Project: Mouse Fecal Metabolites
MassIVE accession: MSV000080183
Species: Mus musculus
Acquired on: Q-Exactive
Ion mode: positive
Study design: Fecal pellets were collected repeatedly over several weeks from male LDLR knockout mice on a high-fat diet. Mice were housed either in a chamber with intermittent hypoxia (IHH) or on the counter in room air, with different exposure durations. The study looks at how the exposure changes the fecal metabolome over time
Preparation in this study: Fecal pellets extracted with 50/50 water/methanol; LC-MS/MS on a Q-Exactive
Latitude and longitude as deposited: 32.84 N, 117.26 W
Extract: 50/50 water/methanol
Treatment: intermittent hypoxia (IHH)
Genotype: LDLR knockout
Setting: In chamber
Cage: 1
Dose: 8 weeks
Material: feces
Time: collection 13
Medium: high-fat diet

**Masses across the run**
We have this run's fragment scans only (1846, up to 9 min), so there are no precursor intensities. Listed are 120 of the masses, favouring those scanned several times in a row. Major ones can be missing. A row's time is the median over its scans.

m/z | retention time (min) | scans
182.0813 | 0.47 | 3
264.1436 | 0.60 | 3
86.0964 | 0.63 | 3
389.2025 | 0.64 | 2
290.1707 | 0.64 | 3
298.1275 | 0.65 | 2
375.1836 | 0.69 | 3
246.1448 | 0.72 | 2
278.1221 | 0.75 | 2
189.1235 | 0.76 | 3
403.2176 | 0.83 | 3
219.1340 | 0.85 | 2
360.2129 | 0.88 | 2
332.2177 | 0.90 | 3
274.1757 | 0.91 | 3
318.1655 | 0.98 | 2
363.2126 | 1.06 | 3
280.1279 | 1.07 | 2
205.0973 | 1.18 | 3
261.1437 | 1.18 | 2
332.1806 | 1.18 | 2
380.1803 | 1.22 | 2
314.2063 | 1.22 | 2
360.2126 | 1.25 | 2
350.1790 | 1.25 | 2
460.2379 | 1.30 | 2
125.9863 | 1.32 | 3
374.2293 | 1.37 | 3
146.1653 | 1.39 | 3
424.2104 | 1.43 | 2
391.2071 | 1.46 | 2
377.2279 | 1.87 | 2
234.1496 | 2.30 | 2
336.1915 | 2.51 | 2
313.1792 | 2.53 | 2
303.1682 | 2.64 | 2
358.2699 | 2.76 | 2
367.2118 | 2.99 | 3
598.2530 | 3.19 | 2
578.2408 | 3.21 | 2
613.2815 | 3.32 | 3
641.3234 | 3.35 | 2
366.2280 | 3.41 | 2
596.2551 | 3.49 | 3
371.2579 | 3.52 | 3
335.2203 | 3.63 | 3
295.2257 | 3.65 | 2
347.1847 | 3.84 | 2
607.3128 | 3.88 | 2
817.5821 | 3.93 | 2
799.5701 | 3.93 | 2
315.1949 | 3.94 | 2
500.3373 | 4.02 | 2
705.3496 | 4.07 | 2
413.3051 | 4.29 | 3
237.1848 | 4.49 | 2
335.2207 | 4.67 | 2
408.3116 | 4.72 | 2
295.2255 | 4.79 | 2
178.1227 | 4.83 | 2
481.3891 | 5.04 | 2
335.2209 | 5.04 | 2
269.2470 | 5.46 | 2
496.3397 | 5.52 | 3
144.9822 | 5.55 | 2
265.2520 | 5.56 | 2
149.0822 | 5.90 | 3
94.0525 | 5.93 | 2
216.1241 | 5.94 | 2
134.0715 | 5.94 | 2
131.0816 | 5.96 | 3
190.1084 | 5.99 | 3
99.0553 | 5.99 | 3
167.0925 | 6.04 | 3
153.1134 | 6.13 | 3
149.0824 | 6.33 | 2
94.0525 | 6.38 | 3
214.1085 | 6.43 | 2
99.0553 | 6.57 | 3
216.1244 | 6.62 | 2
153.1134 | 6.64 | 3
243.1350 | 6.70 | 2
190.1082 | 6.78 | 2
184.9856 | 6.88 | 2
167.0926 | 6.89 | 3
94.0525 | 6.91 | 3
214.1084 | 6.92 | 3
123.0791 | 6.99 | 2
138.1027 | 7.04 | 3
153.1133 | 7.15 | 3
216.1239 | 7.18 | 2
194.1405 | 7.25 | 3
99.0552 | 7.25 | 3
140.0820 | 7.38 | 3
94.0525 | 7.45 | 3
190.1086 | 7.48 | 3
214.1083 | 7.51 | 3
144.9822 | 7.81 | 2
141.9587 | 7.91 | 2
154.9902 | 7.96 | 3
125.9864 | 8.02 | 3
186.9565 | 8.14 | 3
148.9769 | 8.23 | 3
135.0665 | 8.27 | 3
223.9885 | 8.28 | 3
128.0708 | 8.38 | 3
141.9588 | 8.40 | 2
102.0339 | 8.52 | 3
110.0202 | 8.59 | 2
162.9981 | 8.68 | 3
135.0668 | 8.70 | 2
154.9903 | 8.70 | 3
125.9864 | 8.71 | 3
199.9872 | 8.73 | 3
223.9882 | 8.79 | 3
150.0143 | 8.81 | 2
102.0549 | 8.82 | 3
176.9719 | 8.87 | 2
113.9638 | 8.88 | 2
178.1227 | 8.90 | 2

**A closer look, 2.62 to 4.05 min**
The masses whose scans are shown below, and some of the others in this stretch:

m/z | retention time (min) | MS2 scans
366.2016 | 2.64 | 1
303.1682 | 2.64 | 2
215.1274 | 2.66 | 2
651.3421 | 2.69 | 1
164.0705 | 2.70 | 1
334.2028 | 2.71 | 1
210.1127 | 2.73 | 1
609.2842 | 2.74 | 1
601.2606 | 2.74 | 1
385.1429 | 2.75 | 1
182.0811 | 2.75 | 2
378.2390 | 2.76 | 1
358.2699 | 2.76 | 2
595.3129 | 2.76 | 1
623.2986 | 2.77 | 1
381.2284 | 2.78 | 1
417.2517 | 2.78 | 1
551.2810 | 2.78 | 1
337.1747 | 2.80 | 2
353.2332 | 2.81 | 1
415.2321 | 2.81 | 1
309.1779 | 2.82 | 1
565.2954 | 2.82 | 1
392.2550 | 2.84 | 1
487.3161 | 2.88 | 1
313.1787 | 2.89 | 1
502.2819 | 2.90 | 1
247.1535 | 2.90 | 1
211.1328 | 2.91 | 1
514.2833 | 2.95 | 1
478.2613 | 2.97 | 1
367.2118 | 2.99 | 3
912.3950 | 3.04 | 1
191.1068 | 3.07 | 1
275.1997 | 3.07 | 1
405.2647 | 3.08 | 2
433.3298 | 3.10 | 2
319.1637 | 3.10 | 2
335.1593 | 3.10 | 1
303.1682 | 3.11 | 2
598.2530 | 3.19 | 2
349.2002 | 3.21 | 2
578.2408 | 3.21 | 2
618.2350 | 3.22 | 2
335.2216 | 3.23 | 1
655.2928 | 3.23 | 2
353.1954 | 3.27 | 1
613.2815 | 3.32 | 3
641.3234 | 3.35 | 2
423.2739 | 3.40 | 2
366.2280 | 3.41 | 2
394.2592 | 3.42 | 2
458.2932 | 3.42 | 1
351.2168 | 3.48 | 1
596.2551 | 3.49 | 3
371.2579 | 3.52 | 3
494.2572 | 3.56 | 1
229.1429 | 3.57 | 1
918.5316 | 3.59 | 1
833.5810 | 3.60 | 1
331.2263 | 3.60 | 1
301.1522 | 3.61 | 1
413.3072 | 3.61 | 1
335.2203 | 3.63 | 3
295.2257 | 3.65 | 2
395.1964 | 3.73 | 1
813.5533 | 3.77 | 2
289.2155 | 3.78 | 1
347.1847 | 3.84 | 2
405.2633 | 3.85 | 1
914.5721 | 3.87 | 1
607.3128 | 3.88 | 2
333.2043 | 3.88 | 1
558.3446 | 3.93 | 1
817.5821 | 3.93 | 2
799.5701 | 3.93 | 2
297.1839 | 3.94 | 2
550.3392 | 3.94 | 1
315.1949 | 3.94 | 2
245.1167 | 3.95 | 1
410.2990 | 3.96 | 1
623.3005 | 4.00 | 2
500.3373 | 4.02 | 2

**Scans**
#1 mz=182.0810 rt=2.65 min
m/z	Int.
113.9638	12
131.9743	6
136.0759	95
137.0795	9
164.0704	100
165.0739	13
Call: Composition C9H12NO3+; not identified further.
Annotated peaks:
136.0759 C8H10NO+ (CH2O2 lost)
164.0704 C9H10NO2+ (H2O lost)

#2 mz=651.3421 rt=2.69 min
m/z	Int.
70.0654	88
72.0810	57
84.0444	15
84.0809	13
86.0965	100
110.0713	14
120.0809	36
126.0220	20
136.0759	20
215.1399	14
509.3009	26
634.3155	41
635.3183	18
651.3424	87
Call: Neutral losses: NH3 to 634.3155. Low-mass fragments fit 120.0809 C8H10N+, 86.0965 C5H12N+, 84.0809 C5H10N+, 84.0444 C4H6NO+, 72.0810 C4H10N+, 70.0654 C4H8N+. Formula candidates: C32H51N4O8S+ 0.18.

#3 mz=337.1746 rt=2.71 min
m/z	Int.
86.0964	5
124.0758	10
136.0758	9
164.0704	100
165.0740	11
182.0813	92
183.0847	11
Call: C17H25N2O5+; most likely C17H24N2O5 as [M+H]+. No structure assigned. A better scan would help confirm this.
Annotated peaks:
86.0964 C5H12N+
124.0758 C7H10NO+
136.0758 C8H10NO+
164.0704 C9H10NO2+
182.0813 C9H12NO3+

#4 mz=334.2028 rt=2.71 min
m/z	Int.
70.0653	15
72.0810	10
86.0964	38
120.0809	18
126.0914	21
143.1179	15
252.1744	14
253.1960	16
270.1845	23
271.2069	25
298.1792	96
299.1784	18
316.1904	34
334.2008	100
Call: Ion formula probably C19H28NO4+. A better scan would help confirm this.
Annotated peaks:
70.0653 C4H8N+
72.0810 C4H10N+
86.0964 C5H12N+
120.0809 C8H10N+
126.0914 C7H12NO+
252.1744 C18H22N+
270.1845 C18H24NO+ (CH2O2 + H2O lost)
298.1792 C19H24NO2+ (2 H2O lost)
316.1904 C19H26NO3+ (H2O lost)
334.2008 C19H28NO4+ precursor

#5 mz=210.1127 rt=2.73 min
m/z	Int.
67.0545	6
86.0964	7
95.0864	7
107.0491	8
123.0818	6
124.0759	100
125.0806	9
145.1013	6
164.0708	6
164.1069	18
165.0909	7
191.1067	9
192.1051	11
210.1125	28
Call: C11H16NO3+; most likely C11H15NO3 as [M+H]+. No structure assigned.
Annotated peaks:
67.0545 C5H7+
86.0964 C5H12N+
95.0864 C7H11+
107.0491 C7H7O+
124.0759 C7H10NO+ (C4H6O2 lost)
164.0708 C9H10NO2+ (C2H6O lost)
164.1069 C10H14NO+ (CH2O2 lost)
165.0909 C10H13O2+ (CH3NO lost)
210.1125 C11H16NO3+ precursor

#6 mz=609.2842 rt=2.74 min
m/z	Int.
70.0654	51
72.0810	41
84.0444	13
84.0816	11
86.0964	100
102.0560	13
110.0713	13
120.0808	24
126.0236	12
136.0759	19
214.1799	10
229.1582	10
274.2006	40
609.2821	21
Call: Low-mass fragments fit 120.0808 C8H10N+, 86.0964 C5H12N+, 84.0816 C5H10N+, 84.0444 C4H6NO+, 72.0810 C4H10N+, 70.0654 C4H8N+.

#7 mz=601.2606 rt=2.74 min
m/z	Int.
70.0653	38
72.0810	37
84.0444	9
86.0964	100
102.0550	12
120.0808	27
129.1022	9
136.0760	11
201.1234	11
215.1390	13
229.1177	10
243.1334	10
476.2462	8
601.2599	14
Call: Low-mass fragments fit 136.0760 C8H10NO+, 120.0808 C8H10N+, 102.0550 C4H8NO2+, 86.0964 C5H12N+, 84.0444 C4H6NO+, 72.0810 C4H10N+, 70.0653 C4H8N+.

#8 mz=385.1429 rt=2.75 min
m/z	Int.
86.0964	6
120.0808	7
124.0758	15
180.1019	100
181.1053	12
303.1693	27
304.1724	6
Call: Low-mass fragments fit 120.0808 C8H10N+, 86.0964 C5H12N+. Formula candidates: C17H25N2O6S+ 0.30.

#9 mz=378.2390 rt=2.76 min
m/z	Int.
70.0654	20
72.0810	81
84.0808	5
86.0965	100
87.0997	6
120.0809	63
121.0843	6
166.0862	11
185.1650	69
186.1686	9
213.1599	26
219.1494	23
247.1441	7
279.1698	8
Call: C20H32N3O4+; most likely C20H31N3O4 as [M+H]+. No structure assigned. Class: Polypeptides.
Ranked candidates for C20H31N3O4 [M+H]+:
Val-Leu-Phe, CC(C)CC(NC(=O)C(N)C(C)C)C(=O)NC(Cc1ccccc1)C(=O)O (0.19)
Val-Ile-Phe, CCC(C)C(NC(=O)C(N)C(C)C)C(=O)NC(Cc1ccccc1)C(=O)O (0.08)
something else (0.73)
Annotated peaks:
70.0654 C4H8N+
72.0810 C4H10N+
84.0808 C5H10N+
86.0965 C5H12N+
120.0809 C8H10N+
166.0862 C9H12NO2+
185.1650 C10H21N2O+
213.1599 C11H21N2O2+
219.1494 C13H19N2O+
247.1441 C14H19N2O2+
279.1698 C15H23N2O3+ (C5H9NO lost)

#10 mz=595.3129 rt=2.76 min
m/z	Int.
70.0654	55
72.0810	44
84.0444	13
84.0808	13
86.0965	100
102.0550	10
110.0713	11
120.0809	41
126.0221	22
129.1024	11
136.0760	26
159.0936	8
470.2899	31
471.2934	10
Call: Low-mass fragments fit 136.0760 C8H10NO+, 120.0809 C8H10N+, 102.0550 C4H8NO2+, 86.0965 C5H12N+, 84.0808 C5H10N+, 84.0444 C4H6NO+, 72.0810 C4H10N+, 70.0654 C4H8N+.

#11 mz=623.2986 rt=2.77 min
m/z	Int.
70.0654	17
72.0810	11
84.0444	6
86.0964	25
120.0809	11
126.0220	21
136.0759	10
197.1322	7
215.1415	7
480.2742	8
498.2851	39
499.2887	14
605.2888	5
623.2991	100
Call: Neutral losses: H2O to 605.2888. Low-mass fragments fit 120.0809 C8H10N+, 86.0964 C5H12N+, 84.0444 C4H6NO+, 72.0810 C4H10N+, 70.0654 C4H8N+. Formula candidates: C31H47N2O9S+ 0.09.

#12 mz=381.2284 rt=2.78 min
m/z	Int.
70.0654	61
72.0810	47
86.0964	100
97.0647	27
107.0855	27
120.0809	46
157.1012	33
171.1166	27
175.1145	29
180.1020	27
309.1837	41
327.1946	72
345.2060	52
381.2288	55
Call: Neutral losses: 2 H2O to 345.2060. Low-mass fragments fit 171.1166 C13H15+, 157.1012 C12H13+, 120.0809 C8H10N+, 107.0855 C8H11+, 86.0964 C5H12N+, 72.0810 C4H10N+, 70.0654 C4H8N+. Formula candidates: C22H29N4O2+ 0.24.

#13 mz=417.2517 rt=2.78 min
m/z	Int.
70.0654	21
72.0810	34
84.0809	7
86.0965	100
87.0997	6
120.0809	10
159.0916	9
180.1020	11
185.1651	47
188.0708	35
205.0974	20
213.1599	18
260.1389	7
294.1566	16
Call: [M+H]+ of C22H32N4O4; a weak lead is CCC(C)C(N)C(=O)NC(C(=O)NC(Cc1c[nH]c2ccccc12)C(=O)O)C(C)C or something close to it. Class: Polypeptides.
Ranked candidates for C22H32N4O4 [M+H]+:
CCC(C)C(N)C(=O)NC(C(=O)NC(Cc1c[nH]c2ccccc12)C(=O)O)C(C)C (0.21)
something else (0.79)
Annotated peaks:
70.0654 C4H8N+
72.0810 C4H10N+
84.0809 C5H10N+
86.0965 C5H12N+
120.0809 C8H10N+
159.0916 C10H11N2+
180.1020 C10H14NO2+
185.1651 C10H21N2O+
188.0708 C11H10NO2+
205.0974 C11H13N2O2+
213.1599 C11H21N2O2+
260.1389 C14H18N3O2+
294.1566 C15H22N2O4+•

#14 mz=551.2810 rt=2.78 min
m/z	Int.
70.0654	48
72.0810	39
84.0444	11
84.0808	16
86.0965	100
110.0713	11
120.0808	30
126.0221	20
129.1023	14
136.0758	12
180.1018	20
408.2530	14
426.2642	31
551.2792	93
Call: Low-mass fragments fit 120.0808 C8H10N+, 86.0965 C5H12N+, 84.0808 C5H10N+, 84.0444 C4H6NO+, 72.0810 C4H10N+, 70.0654 C4H8N+.

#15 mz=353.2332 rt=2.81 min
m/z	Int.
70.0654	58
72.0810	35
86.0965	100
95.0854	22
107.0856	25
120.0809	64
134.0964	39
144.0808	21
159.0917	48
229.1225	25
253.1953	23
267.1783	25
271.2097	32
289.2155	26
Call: Low-mass fragments fit 159.0917 C10H11N2+, 144.0808 C10H10N+, 134.0964 C9H12N+, 120.0809 C8H10N+, 107.0856 C8H11+, 95.0854 C7H11+, 86.0965 C5H12N+, 72.0810 C4H10N+, 70.0654 C4H8N+. Formula candidates: C21H29N4O+ 0.34.

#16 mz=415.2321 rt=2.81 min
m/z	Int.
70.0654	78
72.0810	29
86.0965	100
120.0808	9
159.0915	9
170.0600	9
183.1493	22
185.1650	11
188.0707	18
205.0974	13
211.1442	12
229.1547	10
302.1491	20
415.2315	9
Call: C22H31N4O4+; most likely C22H30N4O4 as [M+H]+. No structure assigned.
Ranked candidates for C22H30N4O4 [M+H]+:
CCC(C)C(NC(=O)C1CCCN1C(=O)C(N)Cc1c[nH]c2ccccc12)C(=O)O (0.49)
CC(C)CC(NC(=O)C1CCCN1C(=O)C(N)Cc1c[nH]c2ccccc12)C(=O)O (0.05)
something else (0.46)
Annotated peaks:
70.0654 C4H8N+
72.0810 C4H10N+
86.0965 C5H12N+
120.0808 C8H10N+
159.0915 C10H11N2+
170.0600 C11H8NO+
183.1493 C10H19N2O+
185.1650 C10H21N2O+
188.0707 C11H10NO2+
205.0974 C11H13N2O2+
211.1442 C11H19N2O2+
229.1547 C11H21N2O3+
302.1491 C16H20N3O3+
415.2315 C22H31N4O4+ precursor

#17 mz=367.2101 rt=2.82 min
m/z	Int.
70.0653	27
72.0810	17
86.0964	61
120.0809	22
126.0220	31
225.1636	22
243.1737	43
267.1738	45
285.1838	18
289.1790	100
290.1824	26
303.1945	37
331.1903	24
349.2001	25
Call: Neutral losses: H2O to 349.2001, 2 H2O to 331.1903, CH2O2 + H2O to 303.1945. Low-mass fragments fit 120.0809 C8H10N+, 86.0964 C5H12N+, 72.0810 C4H10N+, 70.0653 C4H8N+.

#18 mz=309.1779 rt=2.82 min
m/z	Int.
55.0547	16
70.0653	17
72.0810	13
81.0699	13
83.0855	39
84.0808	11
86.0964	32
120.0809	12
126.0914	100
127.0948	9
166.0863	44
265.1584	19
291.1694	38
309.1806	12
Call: Ion formula probably C16H25N2O4+.
Annotated peaks:
55.0547 C4H7+
70.0653 C4H8N+
72.0810 C4H10N+
81.0699 C6H9+
83.0855 C6H11+
84.0808 C5H10N+
86.0964 C5H12N+
120.0809 C8H10N+
126.0914 C7H12NO+
166.0863 C9H12NO2+
291.1694 C16H23N2O3+ (H2O lost)
309.1806 C16H25N2O4+ precursor

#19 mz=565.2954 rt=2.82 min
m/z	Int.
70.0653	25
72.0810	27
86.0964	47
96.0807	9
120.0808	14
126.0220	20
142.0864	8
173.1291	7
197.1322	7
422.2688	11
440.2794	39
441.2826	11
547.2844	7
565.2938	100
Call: Neutral losses: H2O to 547.2844. Low-mass fragments fit 120.0808 C8H10N+, 96.0807 C6H10N+, 86.0964 C5H12N+, 72.0810 C4H10N+, 70.0653 C4H8N+. Formula candidates: C25H45N2O12+ 0.21.

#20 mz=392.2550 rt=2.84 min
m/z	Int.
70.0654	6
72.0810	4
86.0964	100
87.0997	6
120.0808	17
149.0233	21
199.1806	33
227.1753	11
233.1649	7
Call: [M+H]+ of C21H33N3O4; a weak lead is Leu-Leu-Phe, CC(C)CC(N)C(=O)NC(CC(C)C)C(=O)NC(Cc1ccccc1)C(=O)O or something close to it. Class: Polypeptides.
Ranked candidates for C21H33N3O4 [M+H]+:
Leu-Leu-Phe, CC(C)CC(N)C(=O)NC(CC(C)C)C(=O)NC(Cc1ccccc1)C(=O)O (0.23)
Leu-Ile-Phe, CCC(C)C(NC(=O)C(N)CC(C)C)C(=O)NC(Cc1ccccc1)C(=O)O (0.10)
Ile-Leu-Phe, CCC(C)C(N)C(=O)NC(CC(C)C)C(=O)NC(Cc1ccccc1)C(=O)O (0.06)
Ile-Ile-Phe, CCC(C)C(N)C(=O)NC(C(=O)NC(Cc1ccccc1)C(=O)O)C(C)CC (0.06)
something else (0.55)
Annotated peaks:
70.0654 C4H8N+
72.0810 C4H10N+
86.0964 C5H12N+
120.0808 C8H10N+
149.0233 C8H5O3+
199.1806 C11H23N2O+
227.1753 C12H23N2O2+
233.1649 C14H21N2O+

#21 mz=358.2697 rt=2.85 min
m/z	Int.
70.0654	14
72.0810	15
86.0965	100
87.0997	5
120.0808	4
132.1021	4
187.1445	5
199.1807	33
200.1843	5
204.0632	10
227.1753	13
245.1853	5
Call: C18H36N3O4+; most likely C18H35N3O4 as [M+H]+. No structure assigned.
Ranked candidates for C18H35N3O4 [M+H]+:
Leu-leu-leu, CC(C)CC(N)C(=O)NC(CC(C)C)C(=O)NC(CC(C)C)C(=O)O (0.15)
Ile-Ile-Ile, CCC(C)C(N)C(=O)NC(C(=O)NC(C(=O)O)C(C)CC)C(C)CC (0.04)
something else (0.81)
Annotated peaks:
70.0654 C4H8N+
72.0810 C4H10N+
86.0965 C5H12N+
120.0808 C8H10N+
132.1021 C6H14NO2+
187.1445 C9H19N2O2+
199.1807 C11H23N2O+
227.1753 C12H23N2O2+
245.1853 C12H25N2O3+

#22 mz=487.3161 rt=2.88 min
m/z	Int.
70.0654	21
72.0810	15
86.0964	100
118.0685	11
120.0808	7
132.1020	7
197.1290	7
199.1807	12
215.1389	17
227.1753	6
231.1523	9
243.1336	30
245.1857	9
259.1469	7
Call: C23H43N4O7+; most likely C23H42N4O7 as [M+H]+. No structure assigned.
Annotated peaks:
70.0654 C4H8N+
72.0810 C4H10N+
86.0964 C5H12N+
120.0808 C8H10N+
132.1020 C6H14NO2+
197.1290 C10H17N2O2+
199.1807 C11H23N2O+
215.1389 C10H19N2O3+
227.1753 C12H23N2O2+
243.1336 C11H19N2O4+
245.1857 C12H25N2O3+
259.1469 C20H19+

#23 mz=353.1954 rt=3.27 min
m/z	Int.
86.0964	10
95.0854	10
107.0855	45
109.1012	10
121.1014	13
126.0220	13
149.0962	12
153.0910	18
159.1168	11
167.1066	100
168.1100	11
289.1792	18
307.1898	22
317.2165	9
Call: C19H29O6+; most likely C19H28O6 as [M+H]+. No structure assigned.
Annotated peaks:
95.0854 C7H11+
107.0855 C8H11+
109.1012 C8H13+
121.1014 C9H13+
149.0962 C10H13O+
153.0910 C9H13O2+
159.1168 C12H15+
167.1066 C10H15O2+
289.1792 C18H25O3+ (CH2O2 + H2O lost)
307.1898 C18H27O4+ (CH2O2 lost)

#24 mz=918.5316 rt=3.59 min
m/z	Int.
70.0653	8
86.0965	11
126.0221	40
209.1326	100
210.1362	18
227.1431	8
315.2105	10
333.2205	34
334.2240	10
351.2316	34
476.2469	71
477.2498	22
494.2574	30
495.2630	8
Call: Low-mass fragments fit 86.0965 C5H12N+, 70.0653 C4H8N+.

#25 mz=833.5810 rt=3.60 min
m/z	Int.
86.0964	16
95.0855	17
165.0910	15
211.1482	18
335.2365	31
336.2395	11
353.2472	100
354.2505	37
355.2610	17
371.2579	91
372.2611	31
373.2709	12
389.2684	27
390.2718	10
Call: Low-mass fragments fit 95.0855 C7H11+, 86.0964 C5H12N+.

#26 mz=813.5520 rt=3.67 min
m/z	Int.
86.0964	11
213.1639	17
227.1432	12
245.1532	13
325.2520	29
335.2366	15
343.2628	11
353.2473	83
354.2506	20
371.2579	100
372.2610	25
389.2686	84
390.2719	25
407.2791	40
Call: [2M+H]+, C24H38O5, C1CC2(C)C(CC1O)CC(O)C1C2CC(=O)C2(C)C(C(C)CCC(=O)O)CCC12, 3-alpha-7-beta-12-keto [level 2].
Annotated peaks:
213.1639 C16H21+
245.1532 C16H21O2+
325.2520 C23H33O+
335.2366 C24H31O+
343.2628 C23H35O2+
353.2473 C24H33O2+
371.2579 C24H35O3+
389.2686 C24H37O4+
407.2791 C24H39O5+

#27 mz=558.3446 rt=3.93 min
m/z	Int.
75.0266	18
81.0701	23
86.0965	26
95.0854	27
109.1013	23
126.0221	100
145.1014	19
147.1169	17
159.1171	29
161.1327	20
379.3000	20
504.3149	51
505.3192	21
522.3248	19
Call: C29H52NO7S+; most likely C29H51NO7S as [M+H]+. No structure assigned.
Annotated peaks:
75.0266 C3H7S+
81.0701 C6H9+
86.0965 C5H12N+
95.0854 C7H11+
109.1013 C8H13+
126.0221 C2H8NO3S+
145.1014 C11H13+
147.1169 C11H15+
159.1171 C12H15+
161.1327 C12H17+
379.3000 C27H39O+
504.3149 C29H46NO4S+ (3 H2O lost)
522.3248 C29H48NO5S+ (2 H2O lost)

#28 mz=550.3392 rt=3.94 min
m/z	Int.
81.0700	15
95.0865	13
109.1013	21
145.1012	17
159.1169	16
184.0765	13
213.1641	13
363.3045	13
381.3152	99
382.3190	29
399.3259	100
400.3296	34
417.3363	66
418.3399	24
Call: Composition C27H52NO8S+; not identified further.

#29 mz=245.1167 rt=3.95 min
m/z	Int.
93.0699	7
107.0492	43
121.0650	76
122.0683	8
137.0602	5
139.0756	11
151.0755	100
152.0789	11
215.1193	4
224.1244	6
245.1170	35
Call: Likely Batatasin IV, COc1cc(O)cc(CCc2ccccc2O)c1 or a close isomer (C15H16O3, [M+H]+).
Ranked candidates for C15H16O3 [M+H]+:
Batatasin IV, COc1cc(O)cc(CCc2ccccc2O)c1 (0.42)
COc1cc(O)cc(CCc2ccc(O)cc2)c1 (0.23)
batatasin III, COc1cc(O)cc(CCc2cccc(O)c2)c1 (0.09)
something else (0.26)
Annotated peaks:
93.0699 C7H9+
107.0492 C7H7O+
121.0650 C8H9O+
137.0602 C8H9O2+
139.0756 C8H11O2+
151.0755 C9H11O2+ (C6H6O lost)
245.1170 C15H17O3+ precursor

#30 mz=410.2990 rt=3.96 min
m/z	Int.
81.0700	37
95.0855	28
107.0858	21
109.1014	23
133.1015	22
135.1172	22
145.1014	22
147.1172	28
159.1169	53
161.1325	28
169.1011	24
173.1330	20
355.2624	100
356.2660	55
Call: Likely Muricholic acid, CC(CCC(=O)O)C1CCC2C3C(O)C(O)C4CC(O)CCC4(C)C3CCC12C or a close isomer (C24H40O5, [M+H]+). The selected precursor is its M+1 isotope peak.

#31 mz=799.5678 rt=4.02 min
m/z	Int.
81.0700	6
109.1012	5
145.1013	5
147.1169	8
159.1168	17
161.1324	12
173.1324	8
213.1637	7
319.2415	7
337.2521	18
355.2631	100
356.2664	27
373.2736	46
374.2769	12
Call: Ion formula probably C48H79O9+. Another ion of the same compound would help confirm this.
Annotated peaks:
81.0700 C6H9+
109.1012 C8H13+
145.1013 C11H13+
147.1169 C11H15+
159.1168 C12H15+
161.1324 C12H17+
173.1324 C13H17+
213.1637 C16H21+
319.2415 C24H31+
337.2521 C24H33O+
355.2631 C24H35O2+
373.2736 C24H37O3+

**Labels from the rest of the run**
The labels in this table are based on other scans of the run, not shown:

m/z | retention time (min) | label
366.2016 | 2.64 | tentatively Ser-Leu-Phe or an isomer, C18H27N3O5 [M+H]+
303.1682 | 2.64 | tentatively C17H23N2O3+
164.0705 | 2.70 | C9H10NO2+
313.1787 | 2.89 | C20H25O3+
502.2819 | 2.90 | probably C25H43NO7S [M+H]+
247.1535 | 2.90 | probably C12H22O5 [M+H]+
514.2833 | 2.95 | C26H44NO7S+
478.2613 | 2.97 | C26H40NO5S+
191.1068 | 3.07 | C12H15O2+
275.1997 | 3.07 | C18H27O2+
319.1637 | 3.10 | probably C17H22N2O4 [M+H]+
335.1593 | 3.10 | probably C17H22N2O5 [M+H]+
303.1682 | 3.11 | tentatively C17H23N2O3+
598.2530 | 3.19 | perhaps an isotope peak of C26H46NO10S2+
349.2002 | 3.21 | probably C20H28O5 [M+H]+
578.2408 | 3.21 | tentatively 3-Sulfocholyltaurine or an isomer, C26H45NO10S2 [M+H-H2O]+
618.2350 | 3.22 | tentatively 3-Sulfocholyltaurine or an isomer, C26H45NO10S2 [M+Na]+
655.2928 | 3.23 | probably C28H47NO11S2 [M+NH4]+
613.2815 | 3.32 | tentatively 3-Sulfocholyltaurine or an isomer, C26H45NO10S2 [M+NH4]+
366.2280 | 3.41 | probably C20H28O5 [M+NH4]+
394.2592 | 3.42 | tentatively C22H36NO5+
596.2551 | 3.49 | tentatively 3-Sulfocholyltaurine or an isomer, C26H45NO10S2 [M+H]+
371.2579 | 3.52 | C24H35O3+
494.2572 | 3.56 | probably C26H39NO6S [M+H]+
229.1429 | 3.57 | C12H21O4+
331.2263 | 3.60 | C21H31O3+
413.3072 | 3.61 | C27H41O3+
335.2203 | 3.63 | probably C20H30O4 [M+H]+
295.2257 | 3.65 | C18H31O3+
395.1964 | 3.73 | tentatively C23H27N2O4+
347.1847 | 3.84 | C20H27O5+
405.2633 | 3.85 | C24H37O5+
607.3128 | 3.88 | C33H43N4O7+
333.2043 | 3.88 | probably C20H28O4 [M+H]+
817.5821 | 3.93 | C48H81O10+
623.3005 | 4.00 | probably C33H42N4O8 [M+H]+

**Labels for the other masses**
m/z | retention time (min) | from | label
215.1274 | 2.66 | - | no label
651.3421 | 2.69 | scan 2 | no label
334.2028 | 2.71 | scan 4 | tentatively C19H28NO4+
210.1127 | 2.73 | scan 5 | probably C11H15NO3 [M+H]+
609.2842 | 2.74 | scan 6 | no label
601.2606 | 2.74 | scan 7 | no label
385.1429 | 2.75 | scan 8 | no label
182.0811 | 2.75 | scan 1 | C9H12NO3+
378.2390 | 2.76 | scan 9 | probably C20H31N3O4 [M+H]+
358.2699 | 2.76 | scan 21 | probably C18H35N3O4 [M+H]+
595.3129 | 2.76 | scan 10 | no label
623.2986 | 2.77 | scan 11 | no label
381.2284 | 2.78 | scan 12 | no label
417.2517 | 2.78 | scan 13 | tentatively CCC(C)C(N)C(=O)NC(C(=O)NC(Cc1c[nH]c2ccccc12)C(=O)O)C(C)C or an isomer, C22H32N4O4 [M+H]+
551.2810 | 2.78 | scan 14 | no label
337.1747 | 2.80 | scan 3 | probably C17H24N2O5 [M+H]+
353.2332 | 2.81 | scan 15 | no label
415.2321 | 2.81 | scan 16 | probably C22H30N4O4 [M+H]+
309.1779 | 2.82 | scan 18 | tentatively C16H25N2O4+
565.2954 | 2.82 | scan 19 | no label
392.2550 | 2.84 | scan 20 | tentatively Leu-Leu-Phe or an isomer, C21H33N3O4 [M+H]+
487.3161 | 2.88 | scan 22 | probably C23H42N4O7 [M+H]+
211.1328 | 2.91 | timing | probably [M+H-2H2O]+ of the molecule that gives 247.1535 (C12H22O5)
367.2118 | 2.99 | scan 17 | no label
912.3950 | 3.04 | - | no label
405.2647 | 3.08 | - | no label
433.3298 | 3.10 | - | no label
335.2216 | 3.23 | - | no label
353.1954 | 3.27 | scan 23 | probably C19H28O6 [M+H]+
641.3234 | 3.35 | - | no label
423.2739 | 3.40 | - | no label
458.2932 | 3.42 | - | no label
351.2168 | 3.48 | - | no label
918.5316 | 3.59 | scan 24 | no label
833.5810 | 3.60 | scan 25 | no label
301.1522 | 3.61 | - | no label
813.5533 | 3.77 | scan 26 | putatively 3-alpha-7-beta-12-keto, C24H38O5 [2M+H]+
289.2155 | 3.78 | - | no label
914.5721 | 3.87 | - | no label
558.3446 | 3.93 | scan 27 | probably C29H51NO7S [M+H]+
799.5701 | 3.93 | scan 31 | tentatively C48H79O9+
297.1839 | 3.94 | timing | probably [M+H-2H2O]+ of the molecule that gives 333.2043 (C20H28O4)
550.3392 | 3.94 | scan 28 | probably C27H52NO8S+
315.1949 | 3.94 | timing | probably [M+H-H2O]+ of the molecule that gives 333.2043 (C20H28O4)
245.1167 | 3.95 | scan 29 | likely Batatasin IV or an isomer, C15H16O3 [M+H]+
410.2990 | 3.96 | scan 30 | perhaps an isotope peak of C24H41O5+
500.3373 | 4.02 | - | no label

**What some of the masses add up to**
- At 2.90 min, 2 masses probably come from one molecule, C12H22O5: 247.1535 [M+H]+ and 211.1328 [M+H-2H2O]+.
- At 3.88 min, 3 masses probably come from one molecule, C20H28O4: 333.2043 [M+H]+, 315.1949 [M+H-H2O]+ and 297.1839 [M+H-2H2O]+.